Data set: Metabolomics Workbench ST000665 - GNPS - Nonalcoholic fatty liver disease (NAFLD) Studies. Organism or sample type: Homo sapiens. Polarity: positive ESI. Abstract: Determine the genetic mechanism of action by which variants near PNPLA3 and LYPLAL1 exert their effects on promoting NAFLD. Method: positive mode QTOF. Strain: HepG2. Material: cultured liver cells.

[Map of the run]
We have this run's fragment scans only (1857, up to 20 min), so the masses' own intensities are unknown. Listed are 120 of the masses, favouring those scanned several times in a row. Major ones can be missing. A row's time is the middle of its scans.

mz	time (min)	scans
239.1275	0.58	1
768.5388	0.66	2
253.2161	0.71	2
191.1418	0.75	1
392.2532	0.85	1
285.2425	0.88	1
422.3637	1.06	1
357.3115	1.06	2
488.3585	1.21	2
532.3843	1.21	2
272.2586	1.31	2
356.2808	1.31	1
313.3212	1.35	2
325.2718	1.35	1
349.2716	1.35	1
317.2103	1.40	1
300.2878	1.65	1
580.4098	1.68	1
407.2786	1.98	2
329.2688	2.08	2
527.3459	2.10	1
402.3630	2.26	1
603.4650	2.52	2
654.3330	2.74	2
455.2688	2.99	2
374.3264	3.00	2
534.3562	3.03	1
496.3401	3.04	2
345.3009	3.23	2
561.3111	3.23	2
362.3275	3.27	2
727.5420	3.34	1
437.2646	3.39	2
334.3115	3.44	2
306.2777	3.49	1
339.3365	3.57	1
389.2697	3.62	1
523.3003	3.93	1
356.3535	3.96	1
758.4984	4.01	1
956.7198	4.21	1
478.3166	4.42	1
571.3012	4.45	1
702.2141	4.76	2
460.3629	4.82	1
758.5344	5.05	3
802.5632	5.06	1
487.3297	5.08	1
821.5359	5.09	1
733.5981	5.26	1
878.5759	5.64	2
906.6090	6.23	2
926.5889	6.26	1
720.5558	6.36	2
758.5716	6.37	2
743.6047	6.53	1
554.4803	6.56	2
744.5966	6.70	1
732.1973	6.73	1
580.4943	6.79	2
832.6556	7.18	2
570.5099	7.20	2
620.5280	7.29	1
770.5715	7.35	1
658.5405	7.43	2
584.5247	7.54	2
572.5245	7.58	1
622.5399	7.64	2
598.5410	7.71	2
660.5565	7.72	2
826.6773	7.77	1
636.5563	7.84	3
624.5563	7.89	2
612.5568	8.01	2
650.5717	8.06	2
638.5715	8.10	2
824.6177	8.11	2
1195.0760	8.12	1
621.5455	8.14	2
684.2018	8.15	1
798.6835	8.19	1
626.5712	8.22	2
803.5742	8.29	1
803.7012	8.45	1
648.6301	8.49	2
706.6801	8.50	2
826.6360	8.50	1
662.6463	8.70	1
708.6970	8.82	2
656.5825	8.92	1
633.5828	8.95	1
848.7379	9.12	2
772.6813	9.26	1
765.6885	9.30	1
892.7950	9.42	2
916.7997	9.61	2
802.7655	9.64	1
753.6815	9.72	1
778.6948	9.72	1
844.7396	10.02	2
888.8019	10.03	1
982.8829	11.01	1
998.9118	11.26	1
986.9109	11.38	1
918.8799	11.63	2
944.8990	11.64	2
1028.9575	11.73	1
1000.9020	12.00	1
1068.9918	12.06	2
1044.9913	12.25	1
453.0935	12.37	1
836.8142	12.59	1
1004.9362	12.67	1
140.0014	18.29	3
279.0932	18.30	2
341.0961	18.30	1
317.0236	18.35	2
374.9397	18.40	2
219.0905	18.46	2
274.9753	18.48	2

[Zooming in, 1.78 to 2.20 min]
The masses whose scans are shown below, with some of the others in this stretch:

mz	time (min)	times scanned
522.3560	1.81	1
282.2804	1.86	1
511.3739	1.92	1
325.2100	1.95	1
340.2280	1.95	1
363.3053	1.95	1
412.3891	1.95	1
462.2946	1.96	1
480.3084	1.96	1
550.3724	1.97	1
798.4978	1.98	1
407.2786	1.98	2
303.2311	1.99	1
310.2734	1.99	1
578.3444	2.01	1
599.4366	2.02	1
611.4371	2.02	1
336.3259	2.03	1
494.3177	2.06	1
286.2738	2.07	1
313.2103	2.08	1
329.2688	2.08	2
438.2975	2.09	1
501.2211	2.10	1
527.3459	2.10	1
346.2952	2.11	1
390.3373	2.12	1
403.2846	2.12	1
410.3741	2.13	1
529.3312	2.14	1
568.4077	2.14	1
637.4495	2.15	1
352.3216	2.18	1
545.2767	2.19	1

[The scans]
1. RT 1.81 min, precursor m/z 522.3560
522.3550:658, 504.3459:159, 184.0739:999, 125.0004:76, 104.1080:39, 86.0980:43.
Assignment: Level 3: LPC 18:1 | C26H52NO7P | [M+H]+.
Peak formulas, by exact mass: m/z 522.3550 C26H53NO7P+ precursor; m/z 504.3459 C26H51NO6P+ (H2O lost); m/z 184.0739 C5H15NO4P+; m/z 125.0004 C2H6O4P+; m/z 86.0980 C5H12N+

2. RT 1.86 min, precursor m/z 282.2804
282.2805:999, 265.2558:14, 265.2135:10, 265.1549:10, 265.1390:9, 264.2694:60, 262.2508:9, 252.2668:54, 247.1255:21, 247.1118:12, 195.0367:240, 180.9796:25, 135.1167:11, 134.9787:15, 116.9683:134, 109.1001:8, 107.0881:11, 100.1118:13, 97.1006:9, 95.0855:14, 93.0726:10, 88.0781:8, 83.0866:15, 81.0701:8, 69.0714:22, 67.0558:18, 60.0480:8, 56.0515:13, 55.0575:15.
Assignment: Neutral losses: H2O to 264.2694. Small ions: 100.1118 C6H14N+, 95.0855 C7H11+, 83.0866 C6H11+.

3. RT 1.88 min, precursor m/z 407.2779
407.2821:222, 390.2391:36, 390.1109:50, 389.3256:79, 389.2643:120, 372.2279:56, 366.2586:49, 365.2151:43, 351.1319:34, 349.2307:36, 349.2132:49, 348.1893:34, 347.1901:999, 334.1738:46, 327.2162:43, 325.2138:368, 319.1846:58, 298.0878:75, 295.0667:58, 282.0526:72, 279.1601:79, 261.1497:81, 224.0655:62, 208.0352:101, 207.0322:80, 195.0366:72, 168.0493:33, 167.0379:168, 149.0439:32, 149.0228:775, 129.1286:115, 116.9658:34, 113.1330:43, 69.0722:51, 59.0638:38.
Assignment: The ion is C24H39O5+. A better scan would help confirm this.

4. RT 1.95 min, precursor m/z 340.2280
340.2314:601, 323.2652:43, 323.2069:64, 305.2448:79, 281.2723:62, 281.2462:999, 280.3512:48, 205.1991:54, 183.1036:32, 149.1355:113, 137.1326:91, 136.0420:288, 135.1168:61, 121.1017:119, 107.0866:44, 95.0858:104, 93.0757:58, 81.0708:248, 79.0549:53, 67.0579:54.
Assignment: C19H34NO2S+; most likely C19H33NO2S as [M+H]+. No structure assigned. Likely class: Prenol lipids.
Structure candidates for C19H33NO2S [M+H]+, most likely first: S-[(2E,6E)-farnesyl]-cysteine methyl ester, COC(=O)C(N)CSCC=C(C)CCC=C(C)CCC=C(C)C (0.48); COC(=O)C(CS)NCC=C(C)CCC=C(C)CCC=C(C)C (0.14); not listed (0.38)
Peak formulas, by exact mass: m/z 340.2314 C19H34NO2S+ precursor; m/z 323.2069 C19H31O2S+ (NH3 lost); m/z 281.2462 C18H33O2+ (CHNS lost); m/z 137.1326 C10H17+; m/z 136.0420 C4H10NO2S+; m/z 135.1168 C10H15+; m/z 121.1017 C9H13+; m/z 107.0866 C8H11+; m/z 95.0858 C7H11+; m/z 81.0708 C6H9+; m/z 79.0549 C6H7+

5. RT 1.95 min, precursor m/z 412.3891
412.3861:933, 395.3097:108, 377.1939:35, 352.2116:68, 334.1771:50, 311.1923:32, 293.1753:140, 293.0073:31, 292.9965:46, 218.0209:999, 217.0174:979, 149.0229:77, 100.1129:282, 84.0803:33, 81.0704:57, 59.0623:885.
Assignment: Small ions: 100.1129 C6H14N+, 81.0704 C6H9+.

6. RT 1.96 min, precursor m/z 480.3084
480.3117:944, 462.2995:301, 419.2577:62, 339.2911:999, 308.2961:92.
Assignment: LPE 18:1, C23H46NO7P, [M+H]+; lysophosphatidylethanolamine by its class-specific fragments. The chain is known only by its carbons and double bonds.
Peak formulas, by exact mass: m/z 480.3117 C23H47NO7P+ precursor; m/z 462.2995 C23H45NO6P+ (H2O lost); m/z 419.2577 C21H40O6P+ (C2H7NO lost); m/z 339.2911 C21H39O3+ (C2H8NO4P lost); m/z 308.2961 C20H38NO+ (C3H9O6P lost)

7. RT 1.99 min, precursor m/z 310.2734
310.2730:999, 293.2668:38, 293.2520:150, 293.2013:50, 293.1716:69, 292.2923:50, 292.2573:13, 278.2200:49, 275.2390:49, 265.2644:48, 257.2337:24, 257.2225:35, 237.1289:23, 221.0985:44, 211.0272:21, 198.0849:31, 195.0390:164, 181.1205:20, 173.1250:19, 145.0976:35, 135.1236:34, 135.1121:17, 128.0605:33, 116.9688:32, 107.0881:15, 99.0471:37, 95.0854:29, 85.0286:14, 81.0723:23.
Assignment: Ion formula probably C19H36NO2+.

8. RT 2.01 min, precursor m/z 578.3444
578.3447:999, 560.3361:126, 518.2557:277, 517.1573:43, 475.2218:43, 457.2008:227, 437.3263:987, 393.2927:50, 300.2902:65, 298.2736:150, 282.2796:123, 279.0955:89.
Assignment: Ion formula probably C28H53NO9P+.
Peak formulas, by exact mass: m/z 578.3447 C28H53NO9P+ precursor; m/z 560.3361 C28H51NO8P+ (H2O lost); m/z 437.3263 C26H45O5+ (C2H8NO4P lost); m/z 300.2902 C18H38NO2+; m/z 298.2736 C18H36NO2+; m/z 282.2796 C18H36NO+

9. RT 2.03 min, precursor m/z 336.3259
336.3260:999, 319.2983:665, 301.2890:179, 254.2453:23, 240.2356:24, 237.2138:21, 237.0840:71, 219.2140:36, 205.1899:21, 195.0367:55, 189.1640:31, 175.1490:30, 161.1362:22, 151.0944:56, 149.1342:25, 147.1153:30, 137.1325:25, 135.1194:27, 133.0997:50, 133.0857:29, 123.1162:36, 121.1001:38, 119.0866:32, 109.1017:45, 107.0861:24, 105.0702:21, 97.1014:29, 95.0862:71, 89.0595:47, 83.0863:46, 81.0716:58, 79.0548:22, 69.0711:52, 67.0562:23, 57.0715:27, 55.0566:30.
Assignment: The ion is C22H42NO+.
Peak formulas, by exact mass: m/z 336.3260 C22H42NO+ precursor; m/z 319.2983 C22H39O+ (NH3 lost); m/z 301.2890 C22H37+ (H2O + NH3 lost); m/z 175.1490 C13H19+; m/z 123.1162 C9H15+; m/z 119.0866 C9H11+; m/z 109.1017 C8H13+; m/z 97.1014 C7H13+; m/z 95.0862 C7H11+; m/z 83.0863 C6H11+; m/z 69.0711 C5H9+

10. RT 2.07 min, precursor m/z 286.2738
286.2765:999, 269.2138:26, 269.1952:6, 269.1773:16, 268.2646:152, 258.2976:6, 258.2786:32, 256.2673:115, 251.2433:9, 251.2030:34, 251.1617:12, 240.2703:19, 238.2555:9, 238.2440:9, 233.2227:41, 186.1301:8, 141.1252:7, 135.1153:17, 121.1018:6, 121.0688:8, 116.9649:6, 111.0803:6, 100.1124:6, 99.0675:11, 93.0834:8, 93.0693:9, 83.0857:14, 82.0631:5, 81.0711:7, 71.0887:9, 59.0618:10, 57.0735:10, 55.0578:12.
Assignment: C17H36NO2+; most likely C17H35NO2 as [M+H]+. No structure assigned.

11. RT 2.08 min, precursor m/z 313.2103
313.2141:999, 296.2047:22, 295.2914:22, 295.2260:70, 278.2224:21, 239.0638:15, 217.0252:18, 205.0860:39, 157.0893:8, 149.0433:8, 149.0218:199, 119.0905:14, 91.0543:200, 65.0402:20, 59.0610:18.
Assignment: Small ions: 91.0543 C7H7+, 59.0610 C2H7N2+. Possible markers: 91.0543 (benzyl or tropylium).

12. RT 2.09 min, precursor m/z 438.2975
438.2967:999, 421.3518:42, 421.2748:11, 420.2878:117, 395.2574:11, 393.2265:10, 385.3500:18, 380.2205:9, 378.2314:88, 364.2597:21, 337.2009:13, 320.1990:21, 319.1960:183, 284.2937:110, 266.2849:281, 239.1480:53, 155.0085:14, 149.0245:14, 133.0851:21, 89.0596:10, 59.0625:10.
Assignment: Likely the lipid LPE O-16:1 (C21H44NO6P, [M+H]+).
Peak formulas, by exact mass: m/z 438.2967 C21H45NO6P+ precursor; m/z 421.2748 C21H42O6P+ (NH3 lost); m/z 420.2878 C21H43NO5P+ (H2O lost); m/z 395.2574 C19H40O6P+ (C2H5N lost); m/z 364.2597 C18H39NO4P+ (C3H6O2 lost); m/z 284.2937 C18H38NO+ (C3H7O5P lost); m/z 266.2849 C18H36N+ (C3H9O6P lost); m/z 149.0245 C8H5O3+

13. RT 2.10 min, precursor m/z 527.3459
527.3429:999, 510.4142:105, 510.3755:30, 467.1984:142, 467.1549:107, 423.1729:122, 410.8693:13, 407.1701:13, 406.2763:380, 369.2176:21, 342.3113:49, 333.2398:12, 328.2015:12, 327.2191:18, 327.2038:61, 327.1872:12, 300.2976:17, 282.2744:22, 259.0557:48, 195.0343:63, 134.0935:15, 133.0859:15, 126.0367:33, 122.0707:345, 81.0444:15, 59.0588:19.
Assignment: C30H47N4O2S+; most likely C30H47N4O2S as [M]+. No structure assigned. A better scan would help confirm this.
Structure candidates for C30H47N4O2S [M]+, most likely first: CCCCCC=CCC=CCCCCCCCC(=O)OCCc1sc[n+](Cc2cnc(C)nc2N)c1C (in silico) (0.08); CCCCCC=CCC=CCCCCCCCC(=O)Nc1nc(C)ncc1C[n+]1csc(CCO)c1C (in silico) (0.04); not listed (0.88)
Peak formulas, by exact mass: m/z 527.3429 C30H47N4O2S+ precursor; m/z 342.3113 C19H40N3O2+ (C11H7NS lost); m/z 327.2191 C19H27N4O+; m/z 195.0343 C7H7N4OS+; m/z 134.0935 C4H12N3O2+; m/z 126.0367 C6H8NS+; m/z 122.0707 C6H8N3+

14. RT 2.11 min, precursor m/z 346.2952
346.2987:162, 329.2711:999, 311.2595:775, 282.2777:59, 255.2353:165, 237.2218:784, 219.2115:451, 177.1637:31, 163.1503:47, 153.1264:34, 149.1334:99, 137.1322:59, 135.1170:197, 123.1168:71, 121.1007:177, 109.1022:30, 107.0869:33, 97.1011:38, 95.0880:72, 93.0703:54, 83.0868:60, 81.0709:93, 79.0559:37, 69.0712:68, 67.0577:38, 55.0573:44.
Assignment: C19H40NO4+; most likely C19H36O4 as [M+NH4]+. No structure assigned. Likely class: Glycerolipids.
Peak formulas, by exact mass: m/z 346.2987 C19H40NO4+ precursor; m/z 329.2711 C19H37O4+ (NH3 lost); m/z 311.2595 C19H35O3+ (H2O + NH3 lost); m/z 282.2777 C18H36NO+ (CH2O2 + H2O lost); m/z 237.2218 C16H29O+; m/z 219.2115 C16H27+; m/z 149.1334 C11H17+; m/z 137.1322 C10H17+; m/z 135.1170 C10H15+; m/z 123.1168 C9H15+; m/z 121.1007 C9H13+; m/z 93.0703 C7H9+; m/z 83.0868 C6H11+; m/z 81.0709 C6H9+; m/z 69.0712 C5H9+

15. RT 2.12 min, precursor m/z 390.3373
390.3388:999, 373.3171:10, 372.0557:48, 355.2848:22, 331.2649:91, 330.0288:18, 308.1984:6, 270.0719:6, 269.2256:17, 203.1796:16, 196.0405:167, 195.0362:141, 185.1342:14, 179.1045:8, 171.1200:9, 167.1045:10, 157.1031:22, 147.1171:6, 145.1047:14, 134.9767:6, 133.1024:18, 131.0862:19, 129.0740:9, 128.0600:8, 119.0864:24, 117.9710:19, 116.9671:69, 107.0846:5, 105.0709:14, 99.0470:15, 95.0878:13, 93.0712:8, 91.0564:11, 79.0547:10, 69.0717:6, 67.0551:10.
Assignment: Ion formula probably C25H44NO2+.

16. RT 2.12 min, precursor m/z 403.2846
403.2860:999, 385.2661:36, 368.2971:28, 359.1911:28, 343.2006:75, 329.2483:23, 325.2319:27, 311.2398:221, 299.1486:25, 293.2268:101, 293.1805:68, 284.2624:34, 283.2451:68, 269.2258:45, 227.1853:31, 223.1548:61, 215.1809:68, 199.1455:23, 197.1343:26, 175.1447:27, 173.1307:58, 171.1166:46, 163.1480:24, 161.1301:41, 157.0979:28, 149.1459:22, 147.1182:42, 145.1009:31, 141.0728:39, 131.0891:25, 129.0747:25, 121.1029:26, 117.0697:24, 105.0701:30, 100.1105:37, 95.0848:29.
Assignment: Ion formula probably C25H39O4+.
Structure candidates for C25H38O4 [M+H]+, most likely first: CCC1CC(OC(C)=O)C2(C)CCC3C(CC=C4CC(OC(C)=O)CCC43C)C12 (0.04); CCC(=O)OC1CCC2C3CCC45CC6(O)CC(CC(C6)C4(C)C3CCC12C)O5 (0.03); not listed (0.93)
Peak formulas, by exact mass: m/z 403.2860 C25H39O4+ precursor; m/z 329.2483 C22H33O2+ (C3H6O2 lost); m/z 311.2398 C22H31O+ (C3H8O3 lost); m/z 293.2268 C22H29+; m/z 283.2451 C21H31+ (C4H8O4 lost); m/z 269.2258 C20H29+ (C5H10O4 lost); m/z 215.1809 C16H23+ (C9H16O4 lost); m/z 197.1343 C15H17+; m/z 171.1166 C13H15+; m/z 163.1480 C12H19+; m/z 147.1182 C11H15+; m/z 145.1009 C11H13+; m/z 117.0697 C9H9+; m/z 105.0701 C8H9+; m/z 95.0848 C7H11+

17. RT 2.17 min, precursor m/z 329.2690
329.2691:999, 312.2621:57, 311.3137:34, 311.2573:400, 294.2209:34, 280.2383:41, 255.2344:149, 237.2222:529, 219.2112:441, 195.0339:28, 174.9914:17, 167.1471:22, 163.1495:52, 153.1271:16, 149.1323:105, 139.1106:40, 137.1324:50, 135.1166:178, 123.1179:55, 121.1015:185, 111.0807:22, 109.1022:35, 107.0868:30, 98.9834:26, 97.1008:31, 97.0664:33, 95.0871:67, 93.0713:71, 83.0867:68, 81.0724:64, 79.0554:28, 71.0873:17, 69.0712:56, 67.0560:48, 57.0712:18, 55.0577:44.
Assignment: Comes out with scan 14, and the two masses fit one molecule, C19H36O4, as [M+NH4]+ there and [M+H]+ here. So this ion is probably C19H37O4+.
Peak formulas, by exact mass: m/z 329.2691 C19H37O4+ precursor; m/z 311.2573 C19H35O3+ (H2O lost); m/z 255.2344 C16H31O2+ (C3H6O2 lost); m/z 237.2222 C16H29O+ (C3H8O3 lost); m/z 219.2112 C16H27+; m/z 163.1495 C12H19+; m/z 149.1323 C11H17+; m/z 137.1324 C10H17+ (C9H20O4 lost); m/z 135.1166 C10H15+; m/z 123.1179 C9H15+; m/z 121.1015 C9H13+; m/z 111.0807 C7H11O+; m/z 109.1022 C8H13+; m/z 107.0868 C8H11+; m/z 97.1008 C7H13+; m/z 97.0664 C6H9O+; m/z 95.0871 C7H11+; m/z 93.0713 C7H9+; m/z 83.0867 C6H11+; m/z 79.0554 C6H7+; m/z 69.0712 C5H9+

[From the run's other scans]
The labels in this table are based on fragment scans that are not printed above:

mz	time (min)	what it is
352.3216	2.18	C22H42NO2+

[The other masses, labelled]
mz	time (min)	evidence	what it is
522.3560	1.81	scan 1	LPC 18:1, C26H52NO7P [M+H]+
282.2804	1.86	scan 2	not assigned
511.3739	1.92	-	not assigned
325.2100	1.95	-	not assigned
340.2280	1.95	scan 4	probably C19H33NO2S [M+H]+
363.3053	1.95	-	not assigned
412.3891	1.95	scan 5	not assigned
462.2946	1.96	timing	probably [M+H-H2O]+ of the molecule that gives 480.3084 (LPE 18:1)
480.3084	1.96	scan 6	LPE 18:1, C23H46NO7P [M+H]+
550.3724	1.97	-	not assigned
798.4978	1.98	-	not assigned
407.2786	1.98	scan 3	probably C24H39O5+
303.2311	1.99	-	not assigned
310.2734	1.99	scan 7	tentatively C19H36NO2+
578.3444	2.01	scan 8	tentatively C28H53NO9P+
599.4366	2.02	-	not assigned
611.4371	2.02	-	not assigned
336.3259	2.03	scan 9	C22H42NO+
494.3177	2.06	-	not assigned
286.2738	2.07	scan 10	probably C17H35NO2 [M+H]+
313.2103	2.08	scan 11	not assigned
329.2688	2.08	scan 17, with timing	probably [M+H]+ of the molecule that gives 346.2952 (C19H36O4)
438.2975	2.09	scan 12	likely LPE O-16:1, C21H44NO6P [M+H]+
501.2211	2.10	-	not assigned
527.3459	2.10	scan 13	probably C30H47N4O2S [M]+
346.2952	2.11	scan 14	probably C19H36O4 [M+NH4]+
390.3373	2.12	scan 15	tentatively C25H44NO2+
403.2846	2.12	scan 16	tentatively C25H39O4+
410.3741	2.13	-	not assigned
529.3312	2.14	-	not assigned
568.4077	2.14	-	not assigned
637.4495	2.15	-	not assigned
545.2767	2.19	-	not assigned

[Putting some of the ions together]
- At 1.96 min, 2 masses probably come from one molecule, LPE 18:1 (C23H46NO7P): 480.3084 [M+H]+ and 462.2946 [M+H-H2O]+.
- At 2.11 min, 2 masses probably come from one molecule, C19H36O4: 346.2952 [M+NH4]+ and 329.2688 [M+H]+.